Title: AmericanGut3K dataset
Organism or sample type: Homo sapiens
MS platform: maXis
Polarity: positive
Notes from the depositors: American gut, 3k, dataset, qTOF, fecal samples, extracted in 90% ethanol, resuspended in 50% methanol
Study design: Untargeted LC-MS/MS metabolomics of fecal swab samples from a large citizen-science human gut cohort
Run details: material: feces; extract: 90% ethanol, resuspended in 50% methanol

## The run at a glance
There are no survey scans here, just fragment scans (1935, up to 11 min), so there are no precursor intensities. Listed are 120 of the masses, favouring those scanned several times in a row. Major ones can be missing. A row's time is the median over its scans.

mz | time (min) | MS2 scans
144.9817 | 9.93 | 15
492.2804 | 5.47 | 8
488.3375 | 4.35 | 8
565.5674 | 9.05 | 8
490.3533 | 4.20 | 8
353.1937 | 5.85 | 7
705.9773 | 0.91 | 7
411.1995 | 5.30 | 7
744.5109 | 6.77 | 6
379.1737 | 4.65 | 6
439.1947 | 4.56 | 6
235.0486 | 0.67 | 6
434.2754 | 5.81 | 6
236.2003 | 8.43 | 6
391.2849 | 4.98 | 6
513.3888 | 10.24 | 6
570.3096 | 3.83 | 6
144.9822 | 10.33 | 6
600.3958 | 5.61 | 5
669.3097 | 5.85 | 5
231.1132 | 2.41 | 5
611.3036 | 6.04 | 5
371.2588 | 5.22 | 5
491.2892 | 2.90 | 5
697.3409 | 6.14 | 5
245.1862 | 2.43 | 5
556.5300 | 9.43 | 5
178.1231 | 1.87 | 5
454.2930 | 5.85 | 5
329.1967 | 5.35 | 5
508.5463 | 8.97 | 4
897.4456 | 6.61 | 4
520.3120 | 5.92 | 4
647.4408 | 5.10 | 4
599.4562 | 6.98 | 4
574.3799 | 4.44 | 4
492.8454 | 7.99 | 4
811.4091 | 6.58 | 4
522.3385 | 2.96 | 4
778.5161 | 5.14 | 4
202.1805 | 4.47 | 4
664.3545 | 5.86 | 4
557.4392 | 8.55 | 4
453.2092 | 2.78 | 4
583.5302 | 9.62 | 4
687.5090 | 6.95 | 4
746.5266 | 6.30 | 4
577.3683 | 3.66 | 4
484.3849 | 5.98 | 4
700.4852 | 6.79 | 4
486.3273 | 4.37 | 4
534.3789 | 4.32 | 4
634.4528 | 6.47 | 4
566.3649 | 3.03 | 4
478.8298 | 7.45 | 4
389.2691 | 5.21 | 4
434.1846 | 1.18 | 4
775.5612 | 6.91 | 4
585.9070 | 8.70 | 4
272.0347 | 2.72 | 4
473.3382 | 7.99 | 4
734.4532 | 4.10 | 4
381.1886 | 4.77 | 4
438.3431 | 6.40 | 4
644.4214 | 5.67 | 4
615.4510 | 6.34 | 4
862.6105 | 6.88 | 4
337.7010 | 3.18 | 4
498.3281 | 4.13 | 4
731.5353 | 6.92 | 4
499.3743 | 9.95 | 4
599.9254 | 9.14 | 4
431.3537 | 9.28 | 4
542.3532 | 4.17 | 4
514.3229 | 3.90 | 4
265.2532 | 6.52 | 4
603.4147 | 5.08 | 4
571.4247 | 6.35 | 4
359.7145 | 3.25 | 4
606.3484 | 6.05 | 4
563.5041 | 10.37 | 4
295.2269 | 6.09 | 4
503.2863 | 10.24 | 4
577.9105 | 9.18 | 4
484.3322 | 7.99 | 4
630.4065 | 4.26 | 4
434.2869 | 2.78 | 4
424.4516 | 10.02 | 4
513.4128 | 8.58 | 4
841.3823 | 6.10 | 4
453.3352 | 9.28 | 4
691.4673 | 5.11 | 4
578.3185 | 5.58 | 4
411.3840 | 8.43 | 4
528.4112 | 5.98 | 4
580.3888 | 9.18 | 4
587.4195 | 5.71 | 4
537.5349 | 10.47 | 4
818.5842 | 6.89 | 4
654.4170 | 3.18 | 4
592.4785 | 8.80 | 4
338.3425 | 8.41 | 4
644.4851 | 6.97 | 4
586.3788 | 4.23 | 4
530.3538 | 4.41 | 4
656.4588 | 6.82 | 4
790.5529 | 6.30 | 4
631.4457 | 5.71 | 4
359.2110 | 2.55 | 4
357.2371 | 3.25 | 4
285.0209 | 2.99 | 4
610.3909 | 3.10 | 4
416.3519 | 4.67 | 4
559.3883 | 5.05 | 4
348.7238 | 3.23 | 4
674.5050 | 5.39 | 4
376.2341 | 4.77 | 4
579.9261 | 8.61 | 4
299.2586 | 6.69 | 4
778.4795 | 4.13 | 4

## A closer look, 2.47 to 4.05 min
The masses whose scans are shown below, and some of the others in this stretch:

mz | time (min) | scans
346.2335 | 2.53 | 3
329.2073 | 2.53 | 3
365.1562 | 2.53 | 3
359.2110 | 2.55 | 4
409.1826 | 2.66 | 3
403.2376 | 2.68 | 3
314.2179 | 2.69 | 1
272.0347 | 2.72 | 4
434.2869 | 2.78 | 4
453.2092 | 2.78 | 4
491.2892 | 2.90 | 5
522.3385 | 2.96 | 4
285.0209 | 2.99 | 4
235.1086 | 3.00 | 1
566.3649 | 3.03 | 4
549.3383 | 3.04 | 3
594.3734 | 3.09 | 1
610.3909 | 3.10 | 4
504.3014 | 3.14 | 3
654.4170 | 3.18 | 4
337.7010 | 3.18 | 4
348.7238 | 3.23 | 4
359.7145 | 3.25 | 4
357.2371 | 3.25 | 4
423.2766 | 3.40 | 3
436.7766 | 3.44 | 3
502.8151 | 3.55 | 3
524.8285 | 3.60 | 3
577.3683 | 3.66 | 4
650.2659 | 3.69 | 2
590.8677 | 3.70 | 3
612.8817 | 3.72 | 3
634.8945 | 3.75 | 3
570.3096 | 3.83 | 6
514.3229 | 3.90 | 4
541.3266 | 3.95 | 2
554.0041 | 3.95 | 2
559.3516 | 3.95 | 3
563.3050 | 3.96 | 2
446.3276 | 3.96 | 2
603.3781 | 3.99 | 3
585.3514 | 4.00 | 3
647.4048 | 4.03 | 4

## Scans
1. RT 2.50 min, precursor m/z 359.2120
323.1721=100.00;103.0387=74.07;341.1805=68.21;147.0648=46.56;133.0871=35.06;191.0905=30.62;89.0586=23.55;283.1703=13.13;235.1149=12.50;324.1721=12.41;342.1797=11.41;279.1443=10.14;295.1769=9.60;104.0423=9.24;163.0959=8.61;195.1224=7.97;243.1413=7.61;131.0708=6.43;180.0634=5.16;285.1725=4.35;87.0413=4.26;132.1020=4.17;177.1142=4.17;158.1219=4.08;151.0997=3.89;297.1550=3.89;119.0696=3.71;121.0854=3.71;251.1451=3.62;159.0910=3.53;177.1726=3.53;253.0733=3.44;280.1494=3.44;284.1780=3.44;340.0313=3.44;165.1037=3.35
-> Reads as magnesium adduct ion (MgC17H35O4S+). A better scan would help confirm this.

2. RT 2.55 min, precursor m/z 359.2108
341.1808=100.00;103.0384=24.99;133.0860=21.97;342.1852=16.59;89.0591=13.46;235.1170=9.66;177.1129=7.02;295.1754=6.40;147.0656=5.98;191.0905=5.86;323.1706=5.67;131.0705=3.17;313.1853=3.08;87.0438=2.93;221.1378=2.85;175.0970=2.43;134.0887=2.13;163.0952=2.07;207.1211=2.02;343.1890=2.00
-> Reads as magnesium adduct ion (MgC17H35O4S+).

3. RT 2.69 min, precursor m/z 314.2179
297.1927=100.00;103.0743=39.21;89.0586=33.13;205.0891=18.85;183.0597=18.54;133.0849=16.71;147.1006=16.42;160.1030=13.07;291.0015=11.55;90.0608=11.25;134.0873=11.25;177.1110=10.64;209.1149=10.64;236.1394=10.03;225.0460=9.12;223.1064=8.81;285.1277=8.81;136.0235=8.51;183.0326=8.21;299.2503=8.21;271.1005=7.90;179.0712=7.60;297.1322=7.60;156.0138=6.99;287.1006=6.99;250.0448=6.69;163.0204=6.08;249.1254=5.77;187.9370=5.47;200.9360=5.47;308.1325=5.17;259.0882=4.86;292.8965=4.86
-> Low-mass fragments fit 89.0586 C4H9O2+. Possible markers: 89.0586 (polyethylene glycol unit). Formula: undetermined. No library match.

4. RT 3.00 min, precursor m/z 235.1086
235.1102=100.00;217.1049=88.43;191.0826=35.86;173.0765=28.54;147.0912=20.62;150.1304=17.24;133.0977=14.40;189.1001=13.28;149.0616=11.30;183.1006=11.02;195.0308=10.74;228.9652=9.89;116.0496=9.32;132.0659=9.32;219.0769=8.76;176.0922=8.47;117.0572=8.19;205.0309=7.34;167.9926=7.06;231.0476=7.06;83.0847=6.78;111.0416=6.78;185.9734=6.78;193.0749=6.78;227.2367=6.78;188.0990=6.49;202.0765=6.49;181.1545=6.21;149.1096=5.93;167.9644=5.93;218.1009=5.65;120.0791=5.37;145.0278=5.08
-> Low-mass fragments fit 147.0912 C9H11N2+, 116.0496 C8H6N+, 83.0847 C6H11+. Formula: undetermined. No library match.

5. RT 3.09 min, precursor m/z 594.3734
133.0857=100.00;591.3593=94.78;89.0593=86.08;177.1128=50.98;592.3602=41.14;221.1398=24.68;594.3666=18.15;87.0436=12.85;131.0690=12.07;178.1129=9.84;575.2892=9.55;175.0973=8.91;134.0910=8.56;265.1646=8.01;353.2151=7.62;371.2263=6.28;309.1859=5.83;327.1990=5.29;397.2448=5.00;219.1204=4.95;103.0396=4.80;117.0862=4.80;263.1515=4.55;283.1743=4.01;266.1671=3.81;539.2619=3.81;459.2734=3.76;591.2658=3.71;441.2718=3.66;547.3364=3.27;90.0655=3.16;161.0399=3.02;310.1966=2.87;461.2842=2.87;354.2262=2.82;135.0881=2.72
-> The ion is C25H56NO14+. Likely class: Organooxygen compounds.
Fragment ions:
  87.0436: C4H7O2+
  89.0593: C4H9O2+
  103.0396: C4H7O3+
  131.0690: C6H11O3+
  177.1128: C8H17O4+
  221.1398: C13H19NO2+•
  265.1646: C12H25O6+
  283.1743: C12H27O7+
  309.1859: C21H25O2+
  327.1990: C14H31O8+
  371.2263: C16H35O9+
  594.3666: C25H56NO14+ (precursor)

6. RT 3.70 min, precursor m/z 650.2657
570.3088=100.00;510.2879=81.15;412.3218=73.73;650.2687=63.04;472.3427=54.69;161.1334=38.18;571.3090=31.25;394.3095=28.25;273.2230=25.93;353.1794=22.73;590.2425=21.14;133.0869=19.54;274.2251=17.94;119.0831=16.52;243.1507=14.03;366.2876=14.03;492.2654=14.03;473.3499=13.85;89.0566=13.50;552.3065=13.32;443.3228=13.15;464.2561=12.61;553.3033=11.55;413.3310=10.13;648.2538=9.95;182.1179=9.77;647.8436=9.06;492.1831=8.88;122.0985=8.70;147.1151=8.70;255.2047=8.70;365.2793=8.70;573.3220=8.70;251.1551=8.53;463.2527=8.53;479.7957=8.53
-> Mass differences fit C2H4O2 to 590.2425, SO3 to 570.3088. Formula: undetermined. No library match.

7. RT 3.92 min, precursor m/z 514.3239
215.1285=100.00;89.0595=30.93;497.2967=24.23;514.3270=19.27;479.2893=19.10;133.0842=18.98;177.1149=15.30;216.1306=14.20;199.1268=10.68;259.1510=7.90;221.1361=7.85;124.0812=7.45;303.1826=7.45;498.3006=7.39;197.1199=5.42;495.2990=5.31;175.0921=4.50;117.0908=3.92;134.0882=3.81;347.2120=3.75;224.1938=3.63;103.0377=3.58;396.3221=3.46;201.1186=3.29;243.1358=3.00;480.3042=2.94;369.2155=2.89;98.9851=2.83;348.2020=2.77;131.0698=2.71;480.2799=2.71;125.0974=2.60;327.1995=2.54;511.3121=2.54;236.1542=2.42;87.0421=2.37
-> Ion C23H48NO11+, likely [M+NH4]+ of C23H44O11; structure open.
Fragment ions:
  89.0595: C4H9O2+
  177.1149: C11H15NO+•
  215.1285: C11H19O4+
  497.2967: C23H45O11+ loss of NH3
  514.3270: C23H48NO11+ (precursor)
Possible structures for C23H44O11 [M+NH4]+ (probability):
  O=C(O)CCCCCCCC(=O)OCCOCCOCCOCCOCCOCCOCCO (in silico) (18%)
  other (82%)

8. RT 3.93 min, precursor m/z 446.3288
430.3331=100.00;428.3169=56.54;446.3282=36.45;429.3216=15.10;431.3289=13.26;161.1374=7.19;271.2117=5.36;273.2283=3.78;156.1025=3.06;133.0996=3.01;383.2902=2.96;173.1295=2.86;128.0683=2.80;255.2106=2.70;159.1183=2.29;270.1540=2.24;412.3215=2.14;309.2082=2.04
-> The ion is C27H44NO4+.

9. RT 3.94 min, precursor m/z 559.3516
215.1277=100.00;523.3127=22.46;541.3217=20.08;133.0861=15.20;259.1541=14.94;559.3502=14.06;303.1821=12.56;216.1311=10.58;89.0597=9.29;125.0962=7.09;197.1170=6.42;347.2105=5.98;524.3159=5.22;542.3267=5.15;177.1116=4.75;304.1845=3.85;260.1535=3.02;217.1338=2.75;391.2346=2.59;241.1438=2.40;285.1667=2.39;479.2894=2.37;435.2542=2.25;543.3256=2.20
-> Low-mass fragments fit 125.0962 C8H13O+, 89.0597 C4H9O2+. Formula: undetermined. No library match.

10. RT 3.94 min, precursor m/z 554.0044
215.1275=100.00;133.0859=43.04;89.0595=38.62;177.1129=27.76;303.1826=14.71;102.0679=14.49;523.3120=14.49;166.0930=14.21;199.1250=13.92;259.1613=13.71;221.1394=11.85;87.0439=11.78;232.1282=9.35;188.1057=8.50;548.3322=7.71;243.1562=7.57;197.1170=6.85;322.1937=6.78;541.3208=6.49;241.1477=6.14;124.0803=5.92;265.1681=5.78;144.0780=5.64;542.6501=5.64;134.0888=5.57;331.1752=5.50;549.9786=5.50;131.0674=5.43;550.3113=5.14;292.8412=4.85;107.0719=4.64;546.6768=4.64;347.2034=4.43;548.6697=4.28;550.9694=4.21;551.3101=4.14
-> Low-mass fragments fit 89.0595 C4H9O2+, 87.0439 C4H7O2+. Possible markers: 89.0595 (polyethylene glycol unit). Formula: undetermined. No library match.

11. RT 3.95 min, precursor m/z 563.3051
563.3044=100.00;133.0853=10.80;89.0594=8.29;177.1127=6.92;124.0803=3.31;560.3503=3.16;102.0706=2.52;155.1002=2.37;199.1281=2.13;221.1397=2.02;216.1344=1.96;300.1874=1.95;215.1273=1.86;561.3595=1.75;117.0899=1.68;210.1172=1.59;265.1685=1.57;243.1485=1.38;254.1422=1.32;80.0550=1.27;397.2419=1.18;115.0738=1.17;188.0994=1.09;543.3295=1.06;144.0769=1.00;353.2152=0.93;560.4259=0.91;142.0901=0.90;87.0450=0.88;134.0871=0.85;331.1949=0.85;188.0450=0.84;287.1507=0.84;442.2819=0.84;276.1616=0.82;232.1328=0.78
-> Best ion formula, uncertain: C27H47O12+. A better scan would help confirm this.
Fragment ions:
  89.0594: C4H9O2+
  117.0899: C6H13O2+
  177.1127: C8H17O4+
  215.1273: C11H19O4+
  300.1874: C23H24+•
  353.2152: C16H33O8+
  397.2419: C18H37O9+ loss of C9H10O3
  563.3044: C27H47O12+ (precursor)
Possible structures for C27H46O12 [M+H]+ (probability):
  O=Cc1ccc(OCCOCCOCCOCCOCCOCCOCCOCCOCCOCCO)cc1 (6%)
  COC(=O)Cc1ccc(OCCOCCOCCOCCOCCOCCOCCOCCOCCO)cc1 (4%)
  other (90%)

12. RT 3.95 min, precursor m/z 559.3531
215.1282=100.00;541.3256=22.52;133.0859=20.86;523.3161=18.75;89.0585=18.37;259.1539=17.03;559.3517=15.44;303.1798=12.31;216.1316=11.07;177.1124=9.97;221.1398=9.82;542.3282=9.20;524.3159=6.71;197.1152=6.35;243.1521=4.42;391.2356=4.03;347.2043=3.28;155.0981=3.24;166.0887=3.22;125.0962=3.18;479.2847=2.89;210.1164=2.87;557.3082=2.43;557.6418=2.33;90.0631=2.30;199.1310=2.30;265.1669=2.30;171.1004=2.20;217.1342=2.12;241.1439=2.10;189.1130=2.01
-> Low-mass fragments fit 89.0585 C4H9O2+. Possible markers: 89.0585 (polyethylene glycol unit). Formula: undetermined. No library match.

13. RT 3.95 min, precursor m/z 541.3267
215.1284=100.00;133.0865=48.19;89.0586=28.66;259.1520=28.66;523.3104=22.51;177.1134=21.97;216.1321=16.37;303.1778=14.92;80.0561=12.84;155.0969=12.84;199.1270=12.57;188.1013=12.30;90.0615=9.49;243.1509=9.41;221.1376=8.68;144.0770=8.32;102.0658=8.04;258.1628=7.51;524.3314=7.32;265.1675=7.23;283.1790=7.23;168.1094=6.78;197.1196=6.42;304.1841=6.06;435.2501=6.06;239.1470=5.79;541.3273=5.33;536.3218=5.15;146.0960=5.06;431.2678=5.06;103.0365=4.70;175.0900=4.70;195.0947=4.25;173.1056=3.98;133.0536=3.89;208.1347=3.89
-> Low-mass fragments fit 146.0960 C10H12N+, 89.0586 C4H9O2+. Possible markers: 89.0586 (polyethylene glycol unit). Formula: undetermined. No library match.

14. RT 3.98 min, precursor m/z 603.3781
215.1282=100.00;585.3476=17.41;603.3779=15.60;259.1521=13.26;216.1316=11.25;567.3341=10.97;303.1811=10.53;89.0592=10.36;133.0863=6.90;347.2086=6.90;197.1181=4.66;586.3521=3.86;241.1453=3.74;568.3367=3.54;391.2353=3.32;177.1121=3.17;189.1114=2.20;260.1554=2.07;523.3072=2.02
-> Low-mass fragments fit 89.0592 C4H9O2+. Formula: undetermined. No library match.

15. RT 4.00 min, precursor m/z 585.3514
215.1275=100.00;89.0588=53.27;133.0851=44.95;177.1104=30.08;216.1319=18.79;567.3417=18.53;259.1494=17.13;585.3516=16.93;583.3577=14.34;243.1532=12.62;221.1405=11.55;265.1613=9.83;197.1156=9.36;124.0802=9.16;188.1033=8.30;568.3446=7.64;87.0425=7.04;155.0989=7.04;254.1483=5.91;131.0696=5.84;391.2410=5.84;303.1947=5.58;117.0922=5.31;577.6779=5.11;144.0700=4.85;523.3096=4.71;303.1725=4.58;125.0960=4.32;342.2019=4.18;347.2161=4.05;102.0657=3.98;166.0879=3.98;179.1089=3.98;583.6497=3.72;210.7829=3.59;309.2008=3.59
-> Tentatively C#CCOCCOCCOCCOCCOCCOCCOCCOCCOCCOCCOCCOCCO (C27H52O13, [M+H]+). A better scan would help confirm this.
Fragment ions:
  89.0588: C4H9O2+
  125.0960: C8H13O+
  131.0696: C6H11O3+
  197.1156: C11H17O3+
  215.1275: C11H19O4+
  303.1725: C22H23O+
  303.1947: C19H27O3+
  523.3096: C25H47O11+ loss of C2H6O2
  585.3516: C27H53O13+ (precursor)
Possible structures for C27H52O13 [M+H]+ (probability):
  C#CCOCCOCCOCCOCCOCCOCCOCCOCCOCCOCCOCCOCCO (59%)
  other (41%)

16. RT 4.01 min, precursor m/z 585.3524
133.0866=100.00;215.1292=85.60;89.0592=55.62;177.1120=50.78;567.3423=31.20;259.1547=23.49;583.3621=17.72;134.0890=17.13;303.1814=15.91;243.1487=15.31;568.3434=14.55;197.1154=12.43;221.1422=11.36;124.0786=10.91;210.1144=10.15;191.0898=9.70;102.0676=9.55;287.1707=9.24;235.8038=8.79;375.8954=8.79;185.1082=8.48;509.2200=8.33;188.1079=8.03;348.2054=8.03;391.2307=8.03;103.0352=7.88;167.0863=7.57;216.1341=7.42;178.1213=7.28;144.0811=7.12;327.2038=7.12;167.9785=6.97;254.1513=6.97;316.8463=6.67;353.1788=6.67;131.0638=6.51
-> Mass differences fit H2O to 567.3423. Low-mass fragments fit 144.0811 C10H10N+, 89.0592 C4H9O2+. Possible markers: 89.0592 (polyethylene glycol unit). Formula candidates: C31H50N2NaO7+, score 0.36. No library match.

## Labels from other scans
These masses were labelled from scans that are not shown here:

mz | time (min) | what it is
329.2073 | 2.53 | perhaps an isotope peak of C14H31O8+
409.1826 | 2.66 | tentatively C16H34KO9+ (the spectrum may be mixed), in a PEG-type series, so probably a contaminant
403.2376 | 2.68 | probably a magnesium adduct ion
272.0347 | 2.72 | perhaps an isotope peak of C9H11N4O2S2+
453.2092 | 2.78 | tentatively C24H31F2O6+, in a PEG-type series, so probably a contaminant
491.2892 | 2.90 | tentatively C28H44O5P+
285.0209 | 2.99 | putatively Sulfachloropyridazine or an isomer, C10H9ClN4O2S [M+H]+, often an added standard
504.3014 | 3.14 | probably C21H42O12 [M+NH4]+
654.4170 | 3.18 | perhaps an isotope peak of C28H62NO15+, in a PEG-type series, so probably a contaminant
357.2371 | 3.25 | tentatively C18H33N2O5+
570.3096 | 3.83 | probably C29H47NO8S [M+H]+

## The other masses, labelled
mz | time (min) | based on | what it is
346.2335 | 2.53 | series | probably an ethoxylated polymer, one of a series 44.026 Da apart in neutral mass
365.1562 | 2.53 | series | probably an ethoxylated polymer, one of a series 44.026 Da apart in neutral mass
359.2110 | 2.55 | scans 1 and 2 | probably a magnesium adduct ion
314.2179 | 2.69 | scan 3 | not assigned
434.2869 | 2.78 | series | probably an ethoxylated polymer, one of a series 44.026 Da apart in neutral mass
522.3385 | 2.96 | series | probably an ethoxylated polymer, one of a series 44.026 Da apart in neutral mass
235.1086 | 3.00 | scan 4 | not assigned
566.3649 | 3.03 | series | probably an ethoxylated polymer, one of a series 44.026 Da apart in neutral mass
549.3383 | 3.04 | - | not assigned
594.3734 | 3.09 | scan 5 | C25H56NO14+
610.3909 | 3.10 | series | probably an ethoxylated polymer, one of a series 44.026 Da apart in neutral mass
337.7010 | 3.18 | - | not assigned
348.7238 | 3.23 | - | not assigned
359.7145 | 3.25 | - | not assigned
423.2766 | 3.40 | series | probably an ethoxylated polymer, one of a series 44.026 Da apart in neutral mass
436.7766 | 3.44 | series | probably an ethoxylated polymer, one of a series 44.026 Da apart in neutral mass
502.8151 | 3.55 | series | probably an ethoxylated polymer, one of a series 44.026 Da apart in neutral mass
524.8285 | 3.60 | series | probably an ethoxylated polymer, one of a series 44.026 Da apart in neutral mass
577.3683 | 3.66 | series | probably an ethoxylated polymer, one of a series 44.026 Da apart in neutral mass
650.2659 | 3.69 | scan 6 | not assigned
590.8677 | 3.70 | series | probably an ethoxylated polymer, one of a series 44.026 Da apart in neutral mass
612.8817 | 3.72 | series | probably an ethoxylated polymer, one of a series 44.026 Da apart in neutral mass
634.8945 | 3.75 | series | probably an ethoxylated polymer, one of a series 44.026 Da apart in neutral mass
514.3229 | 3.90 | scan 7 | probably C23H44O11 [M+NH4]+
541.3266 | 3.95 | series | probably an ethoxylated polymer, one of a series 44.026 Da apart in neutral mass
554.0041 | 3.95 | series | probably an ethoxylated polymer, one of a series 44.026 Da apart in neutral mass
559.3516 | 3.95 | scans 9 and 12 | not assigned
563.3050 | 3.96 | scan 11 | tentatively C27H47O12+
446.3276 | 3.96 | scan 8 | probably C27H44NO4+
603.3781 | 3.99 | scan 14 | not assigned
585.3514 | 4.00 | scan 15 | tentatively C#CCOCCOCCOCCOCCOCCOCCOCCOCCOCCOCCOCCOCCO, C27H52O13 [M+H]+, usually a lab contaminant
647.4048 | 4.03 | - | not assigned